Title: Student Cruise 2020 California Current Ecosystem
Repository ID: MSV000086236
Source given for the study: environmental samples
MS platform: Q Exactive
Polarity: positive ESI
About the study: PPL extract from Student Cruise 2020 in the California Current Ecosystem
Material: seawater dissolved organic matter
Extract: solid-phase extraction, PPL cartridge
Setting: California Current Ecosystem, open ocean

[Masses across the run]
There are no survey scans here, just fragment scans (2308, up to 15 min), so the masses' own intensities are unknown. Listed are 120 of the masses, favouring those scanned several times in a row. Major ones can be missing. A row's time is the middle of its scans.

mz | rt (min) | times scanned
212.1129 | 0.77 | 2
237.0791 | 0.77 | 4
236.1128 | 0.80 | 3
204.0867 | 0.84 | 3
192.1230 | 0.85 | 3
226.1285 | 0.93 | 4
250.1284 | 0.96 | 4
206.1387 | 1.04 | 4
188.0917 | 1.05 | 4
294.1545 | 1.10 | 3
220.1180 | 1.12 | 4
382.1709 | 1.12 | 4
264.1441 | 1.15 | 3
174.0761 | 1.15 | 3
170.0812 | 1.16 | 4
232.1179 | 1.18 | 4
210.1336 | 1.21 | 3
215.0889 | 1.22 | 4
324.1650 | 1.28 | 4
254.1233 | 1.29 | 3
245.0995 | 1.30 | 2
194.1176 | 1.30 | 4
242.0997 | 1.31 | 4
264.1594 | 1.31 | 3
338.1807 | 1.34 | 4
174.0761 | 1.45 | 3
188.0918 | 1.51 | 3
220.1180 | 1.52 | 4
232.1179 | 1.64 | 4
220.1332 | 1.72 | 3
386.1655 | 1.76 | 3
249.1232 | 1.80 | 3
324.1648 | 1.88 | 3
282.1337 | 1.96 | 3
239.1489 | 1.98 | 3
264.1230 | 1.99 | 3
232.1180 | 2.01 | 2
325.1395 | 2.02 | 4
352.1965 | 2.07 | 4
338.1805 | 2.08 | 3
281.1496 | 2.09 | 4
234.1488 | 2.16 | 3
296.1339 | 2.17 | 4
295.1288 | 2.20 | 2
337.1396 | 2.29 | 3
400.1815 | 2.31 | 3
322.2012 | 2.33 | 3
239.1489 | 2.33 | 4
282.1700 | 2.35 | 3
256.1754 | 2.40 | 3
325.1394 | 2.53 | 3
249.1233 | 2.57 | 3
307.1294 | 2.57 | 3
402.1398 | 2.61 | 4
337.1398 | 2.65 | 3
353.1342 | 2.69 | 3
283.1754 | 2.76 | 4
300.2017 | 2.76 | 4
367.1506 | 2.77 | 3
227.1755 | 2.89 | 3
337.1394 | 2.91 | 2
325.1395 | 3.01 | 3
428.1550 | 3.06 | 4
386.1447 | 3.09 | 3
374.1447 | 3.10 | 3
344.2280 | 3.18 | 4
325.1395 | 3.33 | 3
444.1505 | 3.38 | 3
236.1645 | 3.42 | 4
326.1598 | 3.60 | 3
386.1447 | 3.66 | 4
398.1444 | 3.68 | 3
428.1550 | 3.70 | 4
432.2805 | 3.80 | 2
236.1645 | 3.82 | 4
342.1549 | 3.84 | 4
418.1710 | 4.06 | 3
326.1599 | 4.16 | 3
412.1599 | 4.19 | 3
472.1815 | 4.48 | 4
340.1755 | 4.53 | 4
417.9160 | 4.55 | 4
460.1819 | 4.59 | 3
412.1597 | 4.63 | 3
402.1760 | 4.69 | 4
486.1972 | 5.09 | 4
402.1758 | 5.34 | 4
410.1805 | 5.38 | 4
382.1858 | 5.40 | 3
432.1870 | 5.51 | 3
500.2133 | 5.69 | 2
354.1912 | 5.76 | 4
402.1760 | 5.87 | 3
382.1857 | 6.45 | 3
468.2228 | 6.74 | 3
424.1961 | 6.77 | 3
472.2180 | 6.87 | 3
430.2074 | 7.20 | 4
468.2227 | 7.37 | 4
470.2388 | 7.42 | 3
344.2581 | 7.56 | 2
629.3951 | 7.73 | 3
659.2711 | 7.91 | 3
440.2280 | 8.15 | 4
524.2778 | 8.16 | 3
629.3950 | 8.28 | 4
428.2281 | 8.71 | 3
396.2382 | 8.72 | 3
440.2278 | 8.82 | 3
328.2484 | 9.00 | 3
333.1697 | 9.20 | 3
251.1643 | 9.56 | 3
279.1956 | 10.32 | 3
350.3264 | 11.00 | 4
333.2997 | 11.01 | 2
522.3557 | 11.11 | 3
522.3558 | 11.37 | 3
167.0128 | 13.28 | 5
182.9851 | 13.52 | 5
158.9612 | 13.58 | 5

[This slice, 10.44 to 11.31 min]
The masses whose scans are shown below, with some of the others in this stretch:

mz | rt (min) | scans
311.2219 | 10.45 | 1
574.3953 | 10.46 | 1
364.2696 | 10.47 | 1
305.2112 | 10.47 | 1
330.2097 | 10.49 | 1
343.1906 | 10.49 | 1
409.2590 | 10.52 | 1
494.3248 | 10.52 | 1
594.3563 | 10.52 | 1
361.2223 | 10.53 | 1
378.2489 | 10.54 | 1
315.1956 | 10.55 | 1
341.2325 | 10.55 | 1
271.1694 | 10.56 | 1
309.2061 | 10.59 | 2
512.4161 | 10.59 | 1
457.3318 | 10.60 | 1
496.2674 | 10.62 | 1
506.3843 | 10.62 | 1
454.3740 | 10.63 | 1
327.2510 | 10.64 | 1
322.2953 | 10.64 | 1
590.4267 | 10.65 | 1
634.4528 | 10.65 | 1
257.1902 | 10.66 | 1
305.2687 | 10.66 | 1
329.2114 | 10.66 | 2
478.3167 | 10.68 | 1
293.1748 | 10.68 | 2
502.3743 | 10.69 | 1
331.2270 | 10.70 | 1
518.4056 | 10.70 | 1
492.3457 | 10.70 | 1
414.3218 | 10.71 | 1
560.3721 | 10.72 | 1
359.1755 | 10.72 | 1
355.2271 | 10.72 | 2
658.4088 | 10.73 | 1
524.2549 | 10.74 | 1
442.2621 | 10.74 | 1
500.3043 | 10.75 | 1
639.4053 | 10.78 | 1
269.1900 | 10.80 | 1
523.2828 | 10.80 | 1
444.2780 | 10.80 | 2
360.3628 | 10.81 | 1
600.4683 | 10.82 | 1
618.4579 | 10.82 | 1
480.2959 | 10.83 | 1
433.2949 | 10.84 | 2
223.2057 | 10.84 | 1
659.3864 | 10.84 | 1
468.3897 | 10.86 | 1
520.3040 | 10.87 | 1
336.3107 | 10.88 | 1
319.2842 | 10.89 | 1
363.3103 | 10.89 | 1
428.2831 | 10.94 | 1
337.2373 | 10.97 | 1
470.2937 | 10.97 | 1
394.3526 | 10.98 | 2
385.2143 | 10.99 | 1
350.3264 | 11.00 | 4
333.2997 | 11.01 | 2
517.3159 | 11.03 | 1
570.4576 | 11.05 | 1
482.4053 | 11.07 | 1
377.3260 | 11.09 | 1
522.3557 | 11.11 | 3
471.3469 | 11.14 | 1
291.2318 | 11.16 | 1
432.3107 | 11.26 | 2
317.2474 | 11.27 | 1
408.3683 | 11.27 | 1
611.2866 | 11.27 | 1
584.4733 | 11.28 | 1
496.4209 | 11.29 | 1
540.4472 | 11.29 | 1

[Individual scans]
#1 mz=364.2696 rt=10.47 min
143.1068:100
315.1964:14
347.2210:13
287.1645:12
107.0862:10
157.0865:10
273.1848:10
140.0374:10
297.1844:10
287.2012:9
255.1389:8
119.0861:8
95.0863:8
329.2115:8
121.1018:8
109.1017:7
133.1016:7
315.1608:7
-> Ion C18H38NO6+, likely [M+NH4]+ of C18H34O6; structure open. Estimated probability 0.90.
Assigned peaks: 157.0865 C8H13O3+; 143.1068 C8H15O2+; 133.1016 C10H13+; 121.1018 C9H13+; 119.0861 C9H11+; 109.1017 C8H13+; 107.0862 C8H11+; 95.0863 C7H11+

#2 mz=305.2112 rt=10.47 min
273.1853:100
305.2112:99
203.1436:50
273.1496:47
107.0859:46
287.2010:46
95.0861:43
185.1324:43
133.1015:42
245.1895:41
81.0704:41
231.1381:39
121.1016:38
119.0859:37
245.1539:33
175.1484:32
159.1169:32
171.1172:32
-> The ion is C19H29O3+. Estimated probability 1.00.
Assigned peaks: 305.2112 C19H29O3+ precursor; 287.2010 C19H27O2+ (loss of H2O); 273.1853 C18H25O2+ (loss of CH4O); 245.1539 C16H21O2+ (loss of C3H8O); 231.1381 C15H19O2+ (loss of C4H10O); 203.1436 C14H19O+ (loss of C5H10O2); 185.1324 C14H17+ (loss of C5H12O3); 175.1484 C13H19+ (loss of C6H10O3); 171.1172 C13H15+ (loss of C6H14O3); 159.1169 C12H15+ (loss of C7H14O3); 133.1015 C10H13+ (loss of C9H16O3); 121.1016 C9H13+ (loss of C10H16O3); 119.0859 C9H11+ (loss of C10H18O3); 107.0859 C8H11+ (loss of C11H18O3); 95.0861 C7H11+; 81.0704 C6H9+

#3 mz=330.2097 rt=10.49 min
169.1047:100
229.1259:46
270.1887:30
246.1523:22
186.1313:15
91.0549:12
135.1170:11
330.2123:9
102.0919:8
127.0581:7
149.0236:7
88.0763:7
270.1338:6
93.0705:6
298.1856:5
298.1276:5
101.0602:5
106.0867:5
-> Ion C17H32NO3S+, likely [M+H]+ of C17H31NO3S; structure open. Estimated probability 0.90.
Assigned peaks: 330.2123 C17H32NO3S+ precursor; 270.1887 C15H28NOS+ (loss of C2H4O2); 246.1523 C12H24NO2S+ (loss of C5H8O); 229.1259 C12H21O2S+ (loss of C5H11NO); 186.1313 C10H20NS+ (loss of C7H12O3); 169.1047 C10H17S+ (loss of C7H15NO3); 135.1170 C10H15+ (loss of C7H17NO3S); 127.0581 C7H11S+; 106.0867 C4H12NO2+; 102.0919 C5H12NO+; 101.0602 C5H9O2+; 93.0705 C7H9+; 91.0549 C7H7+; 88.0763 C4H10NO+

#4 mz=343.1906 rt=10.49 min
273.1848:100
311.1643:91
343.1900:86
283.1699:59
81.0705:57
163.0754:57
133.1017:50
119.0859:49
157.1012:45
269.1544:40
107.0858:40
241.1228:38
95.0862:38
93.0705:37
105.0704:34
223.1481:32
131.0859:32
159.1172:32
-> The ion is C21H27O4+. Estimated probability 1.00.
Assigned peaks: 343.1900 C21H27O4+ precursor; 311.1643 C20H23O3+ (loss of CH4O); 283.1699 C19H23O2+ (loss of C2H4O2); 273.1848 C18H25O2+ (loss of C3H2O2); 269.1544 C18H21O2+ (loss of C3H6O2); 241.1228 C16H17O2+ (loss of C5H10O2); 223.1481 C17H19+ (loss of C4H8O4); 163.0754 C10H11O2+ (loss of C11H16O2); 159.1172 C12H15+ (loss of C9H12O4); 157.1012 C12H13+ (loss of C9H14O4); 133.1017 C10H13+; 131.0859 C10H11+; 119.0859 C9H11+; 107.0858 C8H11+; 105.0704 C8H9+; 95.0862 C7H11+; 93.0705 C7H9+; 81.0705 C6H9+

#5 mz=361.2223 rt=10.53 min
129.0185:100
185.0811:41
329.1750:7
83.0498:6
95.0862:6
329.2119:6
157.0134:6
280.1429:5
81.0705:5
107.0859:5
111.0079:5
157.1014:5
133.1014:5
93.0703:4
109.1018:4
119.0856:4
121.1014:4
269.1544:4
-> [M+H]+ of C18H32O7: Tributyl citrate, CCCCOC(=O)CC(O)(CC(=O)OCCCC)C(=O)OCCCC, or an isomer much like it. Estimated probability 0.95. Likely class: Carboxylic acids and derivatives.
Assigned peaks: 185.0811 C9H13O4+ (loss of C9H20O3); 157.1014 C12H13+; 157.0134 C6H5O5+; 133.1014 C10H13+; 129.0185 C5H5O4+; 121.1014 C9H13+; 119.0856 C9H11+; 111.0079 C5H3O3+; 109.1018 C8H13+; 107.0859 C8H11+; 95.0862 C7H11+; 93.0703 C7H9+; 83.0498 C5H7O+; 81.0705 C6H9+
Ranked candidates for C18H32O7 [M+H]+: Tributyl citrate, CCCCOC(=O)CC(O)(CC(=O)OCCCC)C(=O)OCCCC (0.28); tris(2-methylpropyl) 2-hydroxypropane-1,2,3-tricarboxylate, CC(C)COC(=O)CC(O)(CC(=O)OCC(C)C)C(=O)OCC(C)C (0.04); something else (0.68)

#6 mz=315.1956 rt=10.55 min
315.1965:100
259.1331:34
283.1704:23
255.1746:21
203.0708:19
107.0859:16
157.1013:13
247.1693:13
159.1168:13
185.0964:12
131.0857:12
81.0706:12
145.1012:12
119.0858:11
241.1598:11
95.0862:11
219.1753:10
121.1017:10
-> The ion is C20H27O3+. Estimated probability 1.00.
Assigned peaks: 315.1965 C20H27O3+ precursor; 283.1704 C19H23O2+ (loss of CH4O); 259.1331 C16H19O3+ (loss of C4H8); 255.1746 C18H23O+ (loss of C2H4O2); 247.1693 C16H23O2+ (loss of C4H4O); 241.1598 C17H21O+ (loss of C3H6O2); 219.1753 C15H23O+ (loss of C5H4O2); 203.0708 C12H11O3+ (loss of C8H16); 185.0964 C13H13O+ (loss of C7H14O2); 159.1168 C12H15+ (loss of C8H12O3); 157.1013 C12H13+ (loss of C8H14O3); 145.1012 C11H13+ (loss of C9H14O3); 131.0857 C10H11+ (loss of C10H16O3); 121.1017 C9H13+ (loss of C11H14O3); 119.0858 C9H11+ (loss of C11H16O3); 107.0859 C8H11+; 95.0862 C7H11+; 81.0706 C6H9+

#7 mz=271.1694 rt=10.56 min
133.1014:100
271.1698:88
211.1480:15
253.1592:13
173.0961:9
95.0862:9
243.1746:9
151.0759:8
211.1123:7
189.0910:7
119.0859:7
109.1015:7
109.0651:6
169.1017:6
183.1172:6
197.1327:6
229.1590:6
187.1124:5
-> The ion is C18H23O2+. Estimated probability 1.00.
Assigned peaks: 271.1698 C18H23O2+ precursor; 253.1592 C18H21O+ (loss of H2O); 243.1746 C17H23O+ (loss of CO); 229.1590 C16H21O+ (loss of C2H2O); 211.1480 C16H19+ (loss of C2H4O2); 211.1123 C15H15O+ (loss of C3H8O); 197.1327 C15H17+ (loss of C3H6O2); 189.0910 C12H13O2+ (loss of C6H10); 187.1124 C13H15O+ (loss of C5H8O); 183.1172 C14H15+ (loss of C4H8O2); 173.0961 C12H13O+ (loss of C6H10O); 169.1017 C13H13+ (loss of C5H10O2); 151.0759 C9H11O2+ (loss of C9H12); 133.1014 C10H13+ (loss of C8H10O2); 119.0859 C9H11+ (loss of C9H12O2); 109.1015 C8H13+ (loss of C10H10O2); 109.0651 C7H9O+ (loss of C11H14O); 95.0862 C7H11+ (loss of C11H12O2)

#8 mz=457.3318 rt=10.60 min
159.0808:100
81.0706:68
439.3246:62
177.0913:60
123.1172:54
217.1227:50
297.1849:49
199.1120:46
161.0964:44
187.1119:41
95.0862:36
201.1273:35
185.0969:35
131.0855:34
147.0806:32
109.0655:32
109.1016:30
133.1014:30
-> The ion is C29H45O4+. Estimated probability 1.00.
Assigned peaks: 217.1227 C14H17O2+; 201.1273 C14H17O+; 199.1120 C14H15O+; 187.1119 C13H15O+; 185.0969 C13H13O+; 177.0913 C11H13O2+; 161.0964 C11H13O+; 159.0808 C11H11O+; 147.0806 C10H11O+; 133.1014 C10H13+; 131.0855 C10H11+; 123.1172 C9H15+; 109.1016 C8H13+; 109.0655 C7H9O+; 95.0862 C7H11+; 81.0706 C6H9+

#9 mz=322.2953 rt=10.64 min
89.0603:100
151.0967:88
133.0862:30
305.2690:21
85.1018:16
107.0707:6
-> Tentatively 2-[2-(2-undecoxyethoxy)ethoxy]ethanol, CCCCCCCCCCCOCCOCCOCCO or a related isomer (C17H36O4, [M+NH4]+). Estimated probability 0.69. Likely class: Organooxygen compounds.
Assigned peaks: 305.2690 C17H37O4+ (loss of NH3); 151.0967 C6H15O4+ (loss of C11H25N); 107.0707 C4H11O3+; 85.1018 C6H13+

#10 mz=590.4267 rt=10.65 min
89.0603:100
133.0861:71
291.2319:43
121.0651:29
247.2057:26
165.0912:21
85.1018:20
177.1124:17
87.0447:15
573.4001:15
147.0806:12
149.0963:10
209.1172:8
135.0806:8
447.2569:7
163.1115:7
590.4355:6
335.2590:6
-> Tentatively CCCCCCCCCc1ccc(OCCOCCOCCOCCOCCOCCOCCOCCO)cc1 or a related isomer (C31H56O9, [M+NH4]+). Estimated probability 0.52. Likely class: Phenol ethers.
Assigned peaks: 573.4001 C31H57O9+ (loss of NH3); 291.2319 C19H31O2+; 247.2057 C17H27O+; 209.1172 C12H17O3+; 165.0912 C10H13O2+; 163.1115 C11H15O+; 149.0963 C10H13O+; 147.0806 C10H11O+; 135.0806 C9H11O+; 121.0651 C8H9O+; 87.0447 C4H7O2+; 85.1018 C6H13+
Ranked candidates for C31H56O9 [M+NH4]+: CCCCCCCCCc1ccc(OCCOCCOCCOCCOCCOCCOCCOCCO)cc1 (0.30); CCCCCCC(C)(C)c1ccc(OCCOCCOCCOCCOCCOCCOCCOCCO)cc1 (0.20); something else (0.50)

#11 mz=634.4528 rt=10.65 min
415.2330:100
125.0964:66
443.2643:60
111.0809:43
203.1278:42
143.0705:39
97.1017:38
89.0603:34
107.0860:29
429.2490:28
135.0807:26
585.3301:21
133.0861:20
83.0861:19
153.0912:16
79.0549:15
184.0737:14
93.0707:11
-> Ion C33H64NO10+, likely [M+NH4]+ of C33H60O10; structure open. Estimated probability 0.90.
Assigned peaks: 203.1278 C10H19O4+; 153.0912 C9H13O2+; 143.0705 C7H11O3+; 135.0807 C9H11O+; 133.0861 C6H13O3+; 125.0964 C8H13O+; 111.0809 C7H11O+; 107.0860 C8H11+; 97.1017 C7H13+; 93.0707 C7H9+; 89.0603 C4H9O2+; 83.0861 C6H11+; 79.0549 C6H7+

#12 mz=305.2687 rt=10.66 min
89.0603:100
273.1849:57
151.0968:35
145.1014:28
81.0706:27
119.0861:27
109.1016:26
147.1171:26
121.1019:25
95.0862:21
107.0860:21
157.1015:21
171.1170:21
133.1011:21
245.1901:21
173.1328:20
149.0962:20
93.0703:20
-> Comes out with scan 9, and the two masses fit one molecule, C17H36O4, as [M+NH4]+ there and [M+H]+ here. Without that clue: Small ions: 151.0968 C6H15O4+, 95.0862 C7H11+, 93.0703 C7H9+, 89.0603 C4H9O2+, 81.0706 C6H9+.

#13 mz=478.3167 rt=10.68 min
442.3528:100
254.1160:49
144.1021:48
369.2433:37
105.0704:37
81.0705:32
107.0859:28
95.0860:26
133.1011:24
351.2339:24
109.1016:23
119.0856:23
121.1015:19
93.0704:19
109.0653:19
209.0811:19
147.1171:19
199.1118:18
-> Tentative composition C27H44NO6+. Estimated probability 0.88.
Assigned peaks: 369.2433 C24H33O3+; 351.2339 C24H31O2+; 254.1160 C13H18O5+•; 209.0811 C11H13O4+; 199.1118 C14H15O+; 147.1171 C11H15+; 133.1011 C10H13+; 121.1015 C9H13+; 119.0856 C9H11+; 109.1016 C8H13+; 109.0653 C7H9O+; 107.0859 C8H11+; 105.0704 C8H9+; 95.0860 C7H11+; 93.0704 C7H9+; 81.0705 C6H9+

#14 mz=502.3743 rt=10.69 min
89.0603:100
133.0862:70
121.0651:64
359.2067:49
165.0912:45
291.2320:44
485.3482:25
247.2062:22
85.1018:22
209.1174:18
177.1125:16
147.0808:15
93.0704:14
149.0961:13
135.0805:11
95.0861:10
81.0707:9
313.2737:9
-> Ion C27H52NO7+, likely [M+NH4]+ of C27H48O7; structure open. Estimated probability 0.98. Likely class: Benzene and substituted derivatives.
Assigned peaks: 485.3482 C27H49O7+ (loss of NH3); 359.2067 C18H31O7+ (loss of C9H21N); 247.2062 C17H27O+; 209.1174 C12H17O3+; 165.0912 C10H13O2+; 149.0961 C10H13O+; 147.0808 C10H11O+; 135.0805 C9H11O+; 121.0651 C8H9O+; 95.0861 C7H11+; 93.0704 C7H9+; 85.1018 C6H13+; 81.0707 C6H9+
Ranked candidates for C27H48O7 [M+NH4]+: CCCCCCC(C)(C)c1ccc(OCCOCCOCCOCCOCCOCCO)cc1 (0.21); CCCCCCCCCc1ccc(OCCOCCOCCOCCOCCOCCO)cc1 (0.14); something else (0.65)

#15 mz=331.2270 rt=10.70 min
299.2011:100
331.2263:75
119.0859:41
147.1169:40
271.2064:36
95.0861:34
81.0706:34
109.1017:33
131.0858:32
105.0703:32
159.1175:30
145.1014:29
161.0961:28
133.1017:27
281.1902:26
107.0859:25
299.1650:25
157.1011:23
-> The ion is C21H31O3+. Estimated probability 1.00.
Assigned peaks: 331.2263 C21H31O3+ precursor; 299.2011 C20H27O2+ (loss of CH4O); 281.1902 C20H25O+; 271.2064 C19H27O+ (loss of C2H4O2); 161.0961 C11H13O+ (loss of C10H18O2); 159.1175 C12H15+ (loss of C9H16O3); 157.1011 C12H13+ (loss of C9H18O3); 147.1169 C11H15+ (loss of C10H16O3); 145.1014 C11H13+ (loss of C10H18O3); 133.1017 C10H13+ (loss of C11H18O3); 131.0858 C10H11+; 119.0859 C9H11+; 109.1017 C8H13+; 107.0859 C8H11+; 105.0703 C8H9+; 95.0861 C7H11+; 81.0706 C6H9+

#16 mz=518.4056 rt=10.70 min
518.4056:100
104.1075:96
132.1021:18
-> Tentatively LDGCC 18:0, CCCCCCCCCCCCCCCCCC(=O)OCC(O)COC(OCC[N+](C)(C)C)C(=O)[O-] or a related isomer (C28H55NO7, [M+H]+). Estimated probability 0.61.
Assigned peaks: 518.4056 C28H56NO7+ precursor; 132.1021 C6H14NO2+; 104.1075 C5H14NO+

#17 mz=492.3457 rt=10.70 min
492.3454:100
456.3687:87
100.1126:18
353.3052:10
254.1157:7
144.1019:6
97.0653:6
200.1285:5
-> Small ions: 100.1126 C6H14N+, 97.0653 C6H9O+.

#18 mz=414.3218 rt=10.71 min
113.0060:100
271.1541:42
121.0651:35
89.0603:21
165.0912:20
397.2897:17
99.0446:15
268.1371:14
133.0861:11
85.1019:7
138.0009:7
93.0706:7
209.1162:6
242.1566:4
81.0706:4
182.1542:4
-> Ion C23H44NO5+, likely [M+NH4]+ of C23H40O5; structure open. Estimated probability 0.99.
Assigned peaks: 271.1541 C14H23O5+ (loss of C9H21N); 182.1542 C11H20NO+; 165.0912 C10H13O2+; 121.0651 C8H9O+; 99.0446 C5H7O2+; 93.0706 C7H9+; 85.1019 C6H13+; 81.0706 C6H9+

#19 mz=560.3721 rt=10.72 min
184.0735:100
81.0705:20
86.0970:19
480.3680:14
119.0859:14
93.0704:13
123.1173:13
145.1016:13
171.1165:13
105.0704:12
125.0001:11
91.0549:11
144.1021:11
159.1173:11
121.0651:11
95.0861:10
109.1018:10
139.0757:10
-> Small ions: 159.1173 C12H15+, 145.1016 C11H13+, 144.1021 C7H14NO2+, 123.1173 C9H15+, 121.0651 C8H9O+, 119.0859 C9H11+, 109.1018 C8H13+, 105.0704 C8H9+, 95.0861 C7H11+, 93.0704 C7H9+, 91.0549 C7H7+, 86.0970 C5H12N+, 81.0705 C6H9+.

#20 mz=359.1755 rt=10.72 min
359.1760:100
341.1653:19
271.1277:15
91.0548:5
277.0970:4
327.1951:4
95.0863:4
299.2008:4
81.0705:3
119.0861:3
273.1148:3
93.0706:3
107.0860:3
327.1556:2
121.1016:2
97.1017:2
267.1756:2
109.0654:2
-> Neutral losses: H2O to 341.1653. Small ions: 121.1016 C9H13+, 119.0861 C9H11+, 109.0654 C7H9O+, 107.0860 C8H11+, 97.1017 C7H13+, 95.0863 C7H11+, 93.0706 C7H9+, 91.0548 C7H7+, 81.0705 C6H9+.

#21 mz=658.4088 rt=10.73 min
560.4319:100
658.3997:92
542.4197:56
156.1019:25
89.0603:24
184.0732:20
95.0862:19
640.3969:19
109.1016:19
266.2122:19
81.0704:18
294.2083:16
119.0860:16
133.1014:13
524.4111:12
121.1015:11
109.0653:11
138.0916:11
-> Small ions: 138.0916 C8H12NO+, 133.1014 C10H13+, 121.1015 C9H13+, 119.0860 C9H11+, 109.1016 C8H13+, 109.0653 C7H9O+, 95.0862 C7H11+, 89.0603 C4H9O2+, 81.0704 C6H9+.

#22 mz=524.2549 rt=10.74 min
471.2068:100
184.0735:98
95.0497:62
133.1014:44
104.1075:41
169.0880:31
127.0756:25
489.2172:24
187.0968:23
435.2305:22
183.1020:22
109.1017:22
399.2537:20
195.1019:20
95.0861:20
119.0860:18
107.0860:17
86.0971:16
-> Small ions: 133.1014 C10H13+, 127.0756 C7H11O2+, 119.0860 C9H11+, 109.1017 C8H13+, 107.0860 C8H11+, 104.1075 C5H14NO+, 95.0861 C7H11+, 95.0497 C6H7O+, 86.0971 C5H12N+.

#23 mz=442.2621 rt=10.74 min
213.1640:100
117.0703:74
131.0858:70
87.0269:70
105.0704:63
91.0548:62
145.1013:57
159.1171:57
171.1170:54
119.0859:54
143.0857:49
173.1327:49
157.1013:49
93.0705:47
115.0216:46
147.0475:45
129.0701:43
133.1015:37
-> Ion C23H40NO5S+, likely [M+NH4]+ of C23H36O5S; structure open. Estimated probability 0.73.
Assigned peaks: 213.1640 C16H21+; 173.1327 C13H17+; 171.1170 C13H15+; 159.1171 C12H15+; 157.1013 C12H13+; 147.0475 C6H11O2S+; 145.1013 C11H13+; 143.0857 C11H11+; 133.1015 C10H13+; 131.0858 C10H11+; 129.0701 C10H9+; 119.0859 C9H11+; 117.0703 C9H9+; 115.0216 C5H7OS+; 105.0704 C8H9+; 93.0705 C7H9+; 91.0548 C7H7+; 87.0269 C4H7S+

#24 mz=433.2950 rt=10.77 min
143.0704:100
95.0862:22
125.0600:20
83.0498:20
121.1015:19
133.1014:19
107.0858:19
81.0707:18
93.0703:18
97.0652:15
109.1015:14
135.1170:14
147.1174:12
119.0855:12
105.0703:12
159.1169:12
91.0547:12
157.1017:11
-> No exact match. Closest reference: testosterone 4-methylvalerate, CC(C)CCC(=O)OC1CCC2C3CCC4=CC(=O)CCC4(C)C3CCC12C ([M+H]+ 387.2894), shifted by +46.0055 (+CH2O2). 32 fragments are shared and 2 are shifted. Formula C26H40O5, [M+H]+. The scaffold is a hypothesis.
Assigned peaks: 159.1169 C12H15+; 157.1017 C12H13+; 147.1174 C11H15+; 143.0704 C7H11O3+; 135.1170 C10H15+; 133.1014 C10H13+; 125.0600 C7H9O2+; 121.1015 C9H13+; 119.0855 C9H11+; 107.0858 C8H11+; 105.0703 C8H9+; 97.0652 C6H9O+; 95.0862 C7H11+; 93.0703 C7H9+; 91.0547 C7H7+; 83.0498 C5H7O+; 81.0707 C6H9+

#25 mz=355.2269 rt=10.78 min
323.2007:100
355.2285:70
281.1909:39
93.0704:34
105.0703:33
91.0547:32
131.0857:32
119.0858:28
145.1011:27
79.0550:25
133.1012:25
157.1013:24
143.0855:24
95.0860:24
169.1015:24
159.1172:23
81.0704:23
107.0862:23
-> The ion is C23H31O3+. Estimated probability 1.00.
Assigned peaks: 355.2285 C23H31O3+ precursor; 323.2007 C22H27O2+ (loss of CH4O); 281.1909 C20H25O+ (loss of C3H6O2); 169.1015 C13H13+ (loss of C10H18O3); 159.1172 C12H15+ (loss of C11H16O3); 157.1013 C12H13+ (loss of C11H18O3); 145.1011 C11H13+; 143.0855 C11H11+; 133.1012 C10H13+; 131.0857 C10H11+; 119.0858 C9H11+; 107.0862 C8H11+; 105.0703 C8H9+; 95.0860 C7H11+; 93.0704 C7H9+; 91.0547 C7H7+; 81.0704 C6H9+; 79.0550 C6H7+

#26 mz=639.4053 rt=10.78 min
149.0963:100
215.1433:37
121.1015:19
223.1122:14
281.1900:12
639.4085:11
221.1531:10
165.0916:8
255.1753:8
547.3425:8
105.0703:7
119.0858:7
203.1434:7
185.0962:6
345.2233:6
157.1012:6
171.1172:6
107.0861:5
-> Tentative composition C42H55O5+. Estimated probability 0.58.
Assigned peaks: 639.4085 C42H55O5+ precursor; 547.3425 C35H47O5+ (loss of C7H8); 345.2233 C25H29O+; 281.1900 C20H25O+; 255.1753 C18H23O+; 223.1122 C16H15O+; 215.1433 C15H19O+; 203.1434 C14H19O+; 185.0962 C13H13O+; 171.1172 C13H15+; 165.0916 C10H13O2+; 157.1012 C12H13+; 149.0963 C10H13O+; 121.1015 C9H13+; 119.0858 C9H11+; 107.0861 C8H11+; 105.0703 C8H9+

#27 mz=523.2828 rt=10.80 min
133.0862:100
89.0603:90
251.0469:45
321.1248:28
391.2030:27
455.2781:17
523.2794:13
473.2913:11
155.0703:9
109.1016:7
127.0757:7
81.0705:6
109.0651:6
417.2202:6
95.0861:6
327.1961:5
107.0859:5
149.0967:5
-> Small ions: 149.0967 C10H13O+, 133.0862 C6H13O3+, 127.0757 C7H11O2+, 109.1016 C8H13+, 109.0651 C7H9O+, 107.0859 C8H11+, 95.0861 C7H11+, 89.0603 C4H9O2+, 81.0705 C6H9+.

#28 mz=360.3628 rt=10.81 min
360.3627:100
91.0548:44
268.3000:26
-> The ion is C25H46N+. Estimated probability 1.00. Likely class: Benzene and substituted derivatives.
Assigned peaks: 360.3627 C25H46N+ precursor; 268.3000 C18H38N+ (loss of C7H8); 91.0548 C7H7+

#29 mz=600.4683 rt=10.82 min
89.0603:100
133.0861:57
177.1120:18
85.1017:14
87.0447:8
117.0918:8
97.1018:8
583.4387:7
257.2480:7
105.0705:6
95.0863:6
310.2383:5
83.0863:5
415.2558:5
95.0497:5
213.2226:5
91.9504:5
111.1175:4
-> [M+NH4]+ of C30H62O10: Polidocanol, CCCCCCCCCCCCOCCOCCOCCOCCOCCOCCOCCOCCOCCO, or an isomer much like it. Estimated probability 0.91.
Assigned peaks: 415.2558 C18H39O10+ (loss of C12H27N); 310.2383 C18H32NO3+; 257.2480 C16H33O2+; 213.2226 C14H29O+; 177.1120 C8H17O4+; 133.0861 C6H13O3+; 117.0918 C6H13O2+; 111.1175 C8H15+; 105.0705 C8H9+; 97.1018 C7H13+; 95.0863 C7H11+; 95.0497 C6H7O+; 89.0603 C4H9O2+; 87.0447 C4H7O2+; 85.1017 C6H13+; 83.0863 C6H11+
Ranked candidates for C30H62O10 [M+NH4]+: Polidocanol, CCCCCCCCCCCCOCCOCCOCCOCCOCCOCCOCCOCCOCCO (0.27); something else (0.73)

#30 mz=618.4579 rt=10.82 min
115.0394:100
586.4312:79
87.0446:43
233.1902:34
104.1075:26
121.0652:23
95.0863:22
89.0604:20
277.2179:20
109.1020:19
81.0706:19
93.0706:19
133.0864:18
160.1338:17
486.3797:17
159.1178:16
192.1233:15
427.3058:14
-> The ion is C33H64NO9+. This scan alone may not settle the call. Estimated probability 0.95.
Assigned peaks: 486.3797 C27H52NO6+ (loss of C6H12O3); 427.3058 C24H43O6+ (loss of C9H21NO3); 277.2179 C18H29O2+; 233.1902 C16H25O+; 192.1233 C8H18NO4+; 160.1338 C8H18NO2+; 159.1178 C12H15+; 121.0652 C8H9O+; 115.0394 C5H7O3+; 109.1020 C8H13+; 95.0863 C7H11+; 93.0706 C7H9+; 87.0446 C4H7O2+; 81.0706 C6H9+

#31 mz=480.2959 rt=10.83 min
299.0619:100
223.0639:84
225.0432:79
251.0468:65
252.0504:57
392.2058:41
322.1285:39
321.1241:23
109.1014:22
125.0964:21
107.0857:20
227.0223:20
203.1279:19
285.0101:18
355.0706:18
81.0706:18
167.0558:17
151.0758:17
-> Small ions: 151.0758 C9H11O2+, 125.0964 C8H13O+, 109.1014 C8H13+, 107.0857 C8H11+, 81.0706 C6H9+.

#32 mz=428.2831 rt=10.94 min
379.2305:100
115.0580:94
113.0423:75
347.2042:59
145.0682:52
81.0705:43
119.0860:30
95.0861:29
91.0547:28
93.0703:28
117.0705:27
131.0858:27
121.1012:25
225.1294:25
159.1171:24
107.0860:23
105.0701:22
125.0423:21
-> Ion C23H42NO4S+, likely [M+NH4]+ of C23H38O4S; structure open. Estimated probability 0.96.
Assigned peaks: 379.2305 C22H35O3S+; 347.2042 C21H31O2S+; 159.1171 C12H15+; 145.0682 C7H13OS+; 131.0858 C10H11+; 125.0423 C7H9S+; 121.1012 C9H13+; 119.0860 C9H11+; 117.0705 C9H9+; 115.0580 C6H11S+; 113.0423 C6H9S+; 107.0860 C8H11+; 105.0701 C8H9+; 95.0861 C7H11+; 93.0703 C7H9+; 91.0547 C7H7+; 81.0705 C6H9+

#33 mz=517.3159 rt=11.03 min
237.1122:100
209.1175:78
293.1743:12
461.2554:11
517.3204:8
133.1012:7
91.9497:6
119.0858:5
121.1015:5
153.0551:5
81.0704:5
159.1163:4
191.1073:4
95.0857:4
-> The ion is C30H45O7+. Estimated probability 0.99.
Assigned peaks: 517.3204 C30H45O7+ precursor; 461.2554 C26H37O7+ (loss of C4H8); 237.1122 C13H17O4+; 209.1175 C12H17O3+; 191.1073 C12H15O2+; 153.0551 C8H9O3+; 133.1012 C10H13+; 121.1015 C9H13+; 119.0858 C9H11+; 95.0857 C7H11+; 81.0704 C6H9+

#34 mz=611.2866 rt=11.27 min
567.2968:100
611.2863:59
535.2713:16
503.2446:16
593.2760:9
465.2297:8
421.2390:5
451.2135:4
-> Ion C35H39N4O6+, likely [M+H]+ of C35H38N4O6; structure open. Estimated probability 0.98. Likely class: Tetrapyrroles and derivatives.
Assigned peaks: 611.2863 C35H39N4O6+ precursor; 567.2968 C34H39N4O4+ (loss of CO2); 535.2713 C33H35N4O3+ (loss of C2H4O3); 465.2297 C29H29N4O2+ (loss of C6H10O4)
Ranked candidates for C35H38N4O6 [M+H]+: CCC1c2cc3[nH]c4c(c3C)C(=O)C(C(=O)O)c4c3nc(cc4[nH]c(cc(n2)C1C)c(C(C)=O)c4C)C(C)C3CCC(=O)OC (0.19); CCC1c2cc3[nH]c4c(c3C)C(=O)C(C(=O)OC)c4c3nc(cc4[nH]c(cc(n2)C1C)c(C(C)=O)c4C)C(C)C3CCC(=O)O (0.04); something else (0.77)

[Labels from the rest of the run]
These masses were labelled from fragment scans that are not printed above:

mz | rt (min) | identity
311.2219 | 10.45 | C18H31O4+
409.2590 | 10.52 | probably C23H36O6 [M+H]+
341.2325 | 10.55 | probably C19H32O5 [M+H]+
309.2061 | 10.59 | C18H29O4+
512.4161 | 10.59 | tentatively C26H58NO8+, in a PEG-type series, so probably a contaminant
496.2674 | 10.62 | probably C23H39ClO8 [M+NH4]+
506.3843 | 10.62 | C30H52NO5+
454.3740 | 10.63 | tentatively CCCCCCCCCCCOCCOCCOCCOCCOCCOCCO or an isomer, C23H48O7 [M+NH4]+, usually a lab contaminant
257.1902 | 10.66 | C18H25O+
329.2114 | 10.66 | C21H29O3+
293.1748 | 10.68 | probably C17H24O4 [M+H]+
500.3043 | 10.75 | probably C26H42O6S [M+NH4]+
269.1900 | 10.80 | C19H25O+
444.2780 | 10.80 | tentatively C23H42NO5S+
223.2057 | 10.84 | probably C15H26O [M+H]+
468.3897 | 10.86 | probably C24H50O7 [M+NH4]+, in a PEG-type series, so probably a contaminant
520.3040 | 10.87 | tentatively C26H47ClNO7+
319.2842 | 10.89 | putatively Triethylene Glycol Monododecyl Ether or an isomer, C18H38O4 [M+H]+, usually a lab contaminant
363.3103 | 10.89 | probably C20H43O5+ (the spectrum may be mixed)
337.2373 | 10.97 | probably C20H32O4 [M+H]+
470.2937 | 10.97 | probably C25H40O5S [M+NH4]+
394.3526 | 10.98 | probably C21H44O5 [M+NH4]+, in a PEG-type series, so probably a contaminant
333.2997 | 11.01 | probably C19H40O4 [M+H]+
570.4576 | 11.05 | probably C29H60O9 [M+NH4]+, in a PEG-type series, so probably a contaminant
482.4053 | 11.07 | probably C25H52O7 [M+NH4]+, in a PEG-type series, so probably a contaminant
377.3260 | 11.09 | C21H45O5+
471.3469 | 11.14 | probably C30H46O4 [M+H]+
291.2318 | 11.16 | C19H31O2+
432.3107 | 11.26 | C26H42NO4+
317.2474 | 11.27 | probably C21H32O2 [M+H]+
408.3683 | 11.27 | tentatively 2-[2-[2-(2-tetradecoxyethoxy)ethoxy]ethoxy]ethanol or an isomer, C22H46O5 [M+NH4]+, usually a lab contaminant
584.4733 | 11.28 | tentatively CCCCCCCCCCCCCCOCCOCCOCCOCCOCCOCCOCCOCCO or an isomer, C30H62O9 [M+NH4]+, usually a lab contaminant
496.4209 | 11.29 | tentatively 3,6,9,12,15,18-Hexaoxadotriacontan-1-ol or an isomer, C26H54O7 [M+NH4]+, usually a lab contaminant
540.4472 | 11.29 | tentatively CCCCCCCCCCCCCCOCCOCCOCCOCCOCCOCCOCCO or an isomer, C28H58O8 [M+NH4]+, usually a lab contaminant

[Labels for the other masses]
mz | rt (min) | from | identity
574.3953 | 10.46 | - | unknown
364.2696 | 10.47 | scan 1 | probably C18H34O6 [M+NH4]+
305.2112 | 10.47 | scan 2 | C19H29O3+
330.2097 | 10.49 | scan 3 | probably C17H31NO3S [M+H]+
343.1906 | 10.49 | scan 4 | C21H27O4+
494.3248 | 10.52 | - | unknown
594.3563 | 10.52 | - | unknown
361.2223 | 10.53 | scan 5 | Tributyl citrate or an isomer, C18H32O7 [M+H]+, usually a lab contaminant
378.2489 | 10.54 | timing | probably [M+NH4]+ of the molecule that gives 361.2223 (Tributyl citrate or an isomer), usually a lab contaminant
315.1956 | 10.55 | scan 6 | C20H27O3+
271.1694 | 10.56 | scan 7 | C18H23O2+
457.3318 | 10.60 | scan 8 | C29H45O4+
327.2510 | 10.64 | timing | probably [M+Na]+ of the molecule that gives 322.2953 (tentatively 2-[2-(2-undecoxyethoxy)ethoxy]ethanol or an isomer), usually a lab contaminant
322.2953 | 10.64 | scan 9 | tentatively 2-[2-(2-undecoxyethoxy)ethoxy]ethanol or an isomer, C17H36O4 [M+NH4]+, usually a lab contaminant
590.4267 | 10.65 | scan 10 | tentatively CCCCCCCCCc1ccc(OCCOCCOCCOCCOCCOCCOCCOCCO)cc1 or an isomer, C31H56O9 [M+NH4]+, usually a lab contaminant
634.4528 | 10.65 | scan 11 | probably C33H60O10 [M+NH4]+
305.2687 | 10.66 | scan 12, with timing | probably [M+H]+ of the molecule that gives 322.2953 (tentatively 2-[2-(2-undecoxyethoxy)ethoxy]ethanol or an isomer), usually a lab contaminant
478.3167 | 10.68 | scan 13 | tentatively C27H44NO6+
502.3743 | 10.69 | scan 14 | probably C27H48O7 [M+NH4]+
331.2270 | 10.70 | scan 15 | C21H31O3+
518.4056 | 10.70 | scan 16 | tentatively LDGCC 18:0 or an isomer, C28H55NO7 [M+H]+
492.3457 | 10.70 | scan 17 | unknown
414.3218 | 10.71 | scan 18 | probably C23H40O5 [M+NH4]+
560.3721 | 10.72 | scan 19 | unknown
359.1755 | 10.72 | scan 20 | unknown
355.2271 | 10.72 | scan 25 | C23H31O3+
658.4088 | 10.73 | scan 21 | unknown
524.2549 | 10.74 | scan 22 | unknown
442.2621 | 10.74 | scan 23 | probably C23H36O5S [M+NH4]+
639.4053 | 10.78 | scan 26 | tentatively C42H55O5+
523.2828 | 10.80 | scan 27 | unknown
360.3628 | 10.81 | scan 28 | C25H46N+
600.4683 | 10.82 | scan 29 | Polidocanol or an isomer, C30H62O10 [M+NH4]+, usually a lab contaminant
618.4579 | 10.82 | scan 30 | probably C33H64NO9+
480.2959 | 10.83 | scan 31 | unknown
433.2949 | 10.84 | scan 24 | probably C26H40O5 [M+H]+
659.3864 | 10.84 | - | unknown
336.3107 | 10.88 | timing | probably [M+NH4]+ of the molecule that gives 319.2842 (putatively Triethylene Glycol Monododecyl Ether or an isomer), usually a lab contaminant
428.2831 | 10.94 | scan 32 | probably C23H38O4S [M+NH4]+
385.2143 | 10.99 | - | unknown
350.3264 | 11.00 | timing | probably [M+NH4]+ of the molecule that gives 333.2997 (C19H40O4)
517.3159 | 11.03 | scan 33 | C30H45O7+
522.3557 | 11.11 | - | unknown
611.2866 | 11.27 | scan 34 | probably C35H38N4O6 [M+H]+

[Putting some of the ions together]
- At 10.53 min, 2 masses probably come from one molecule, Tributyl citrate or an isomer (C18H32O7), usually a lab contaminant: 361.2223 [M+H]+ and 378.2489 [M+NH4]+.
- At 10.64 min, 3 masses probably come from one molecule, tentatively 2-[2-(2-undecoxyethoxy)ethoxy]ethanol or an isomer (C17H36O4), usually a lab contaminant: 322.2953 [M+NH4]+, 305.2687 [M+H]+ and 327.2510 [M+Na]+.
- At 10.89 min, 2 masses probably come from one molecule, putatively Triethylene Glycol Monododecyl Ether or an isomer (C18H38O4), usually a lab contaminant: 319.2842 [M+H]+ and 336.3107 [M+NH4]+.
- At 11.01 min, 2 masses probably come from one molecule, C19H40O4: 333.2997 [M+H]+ and 350.3264 [M+NH4]+.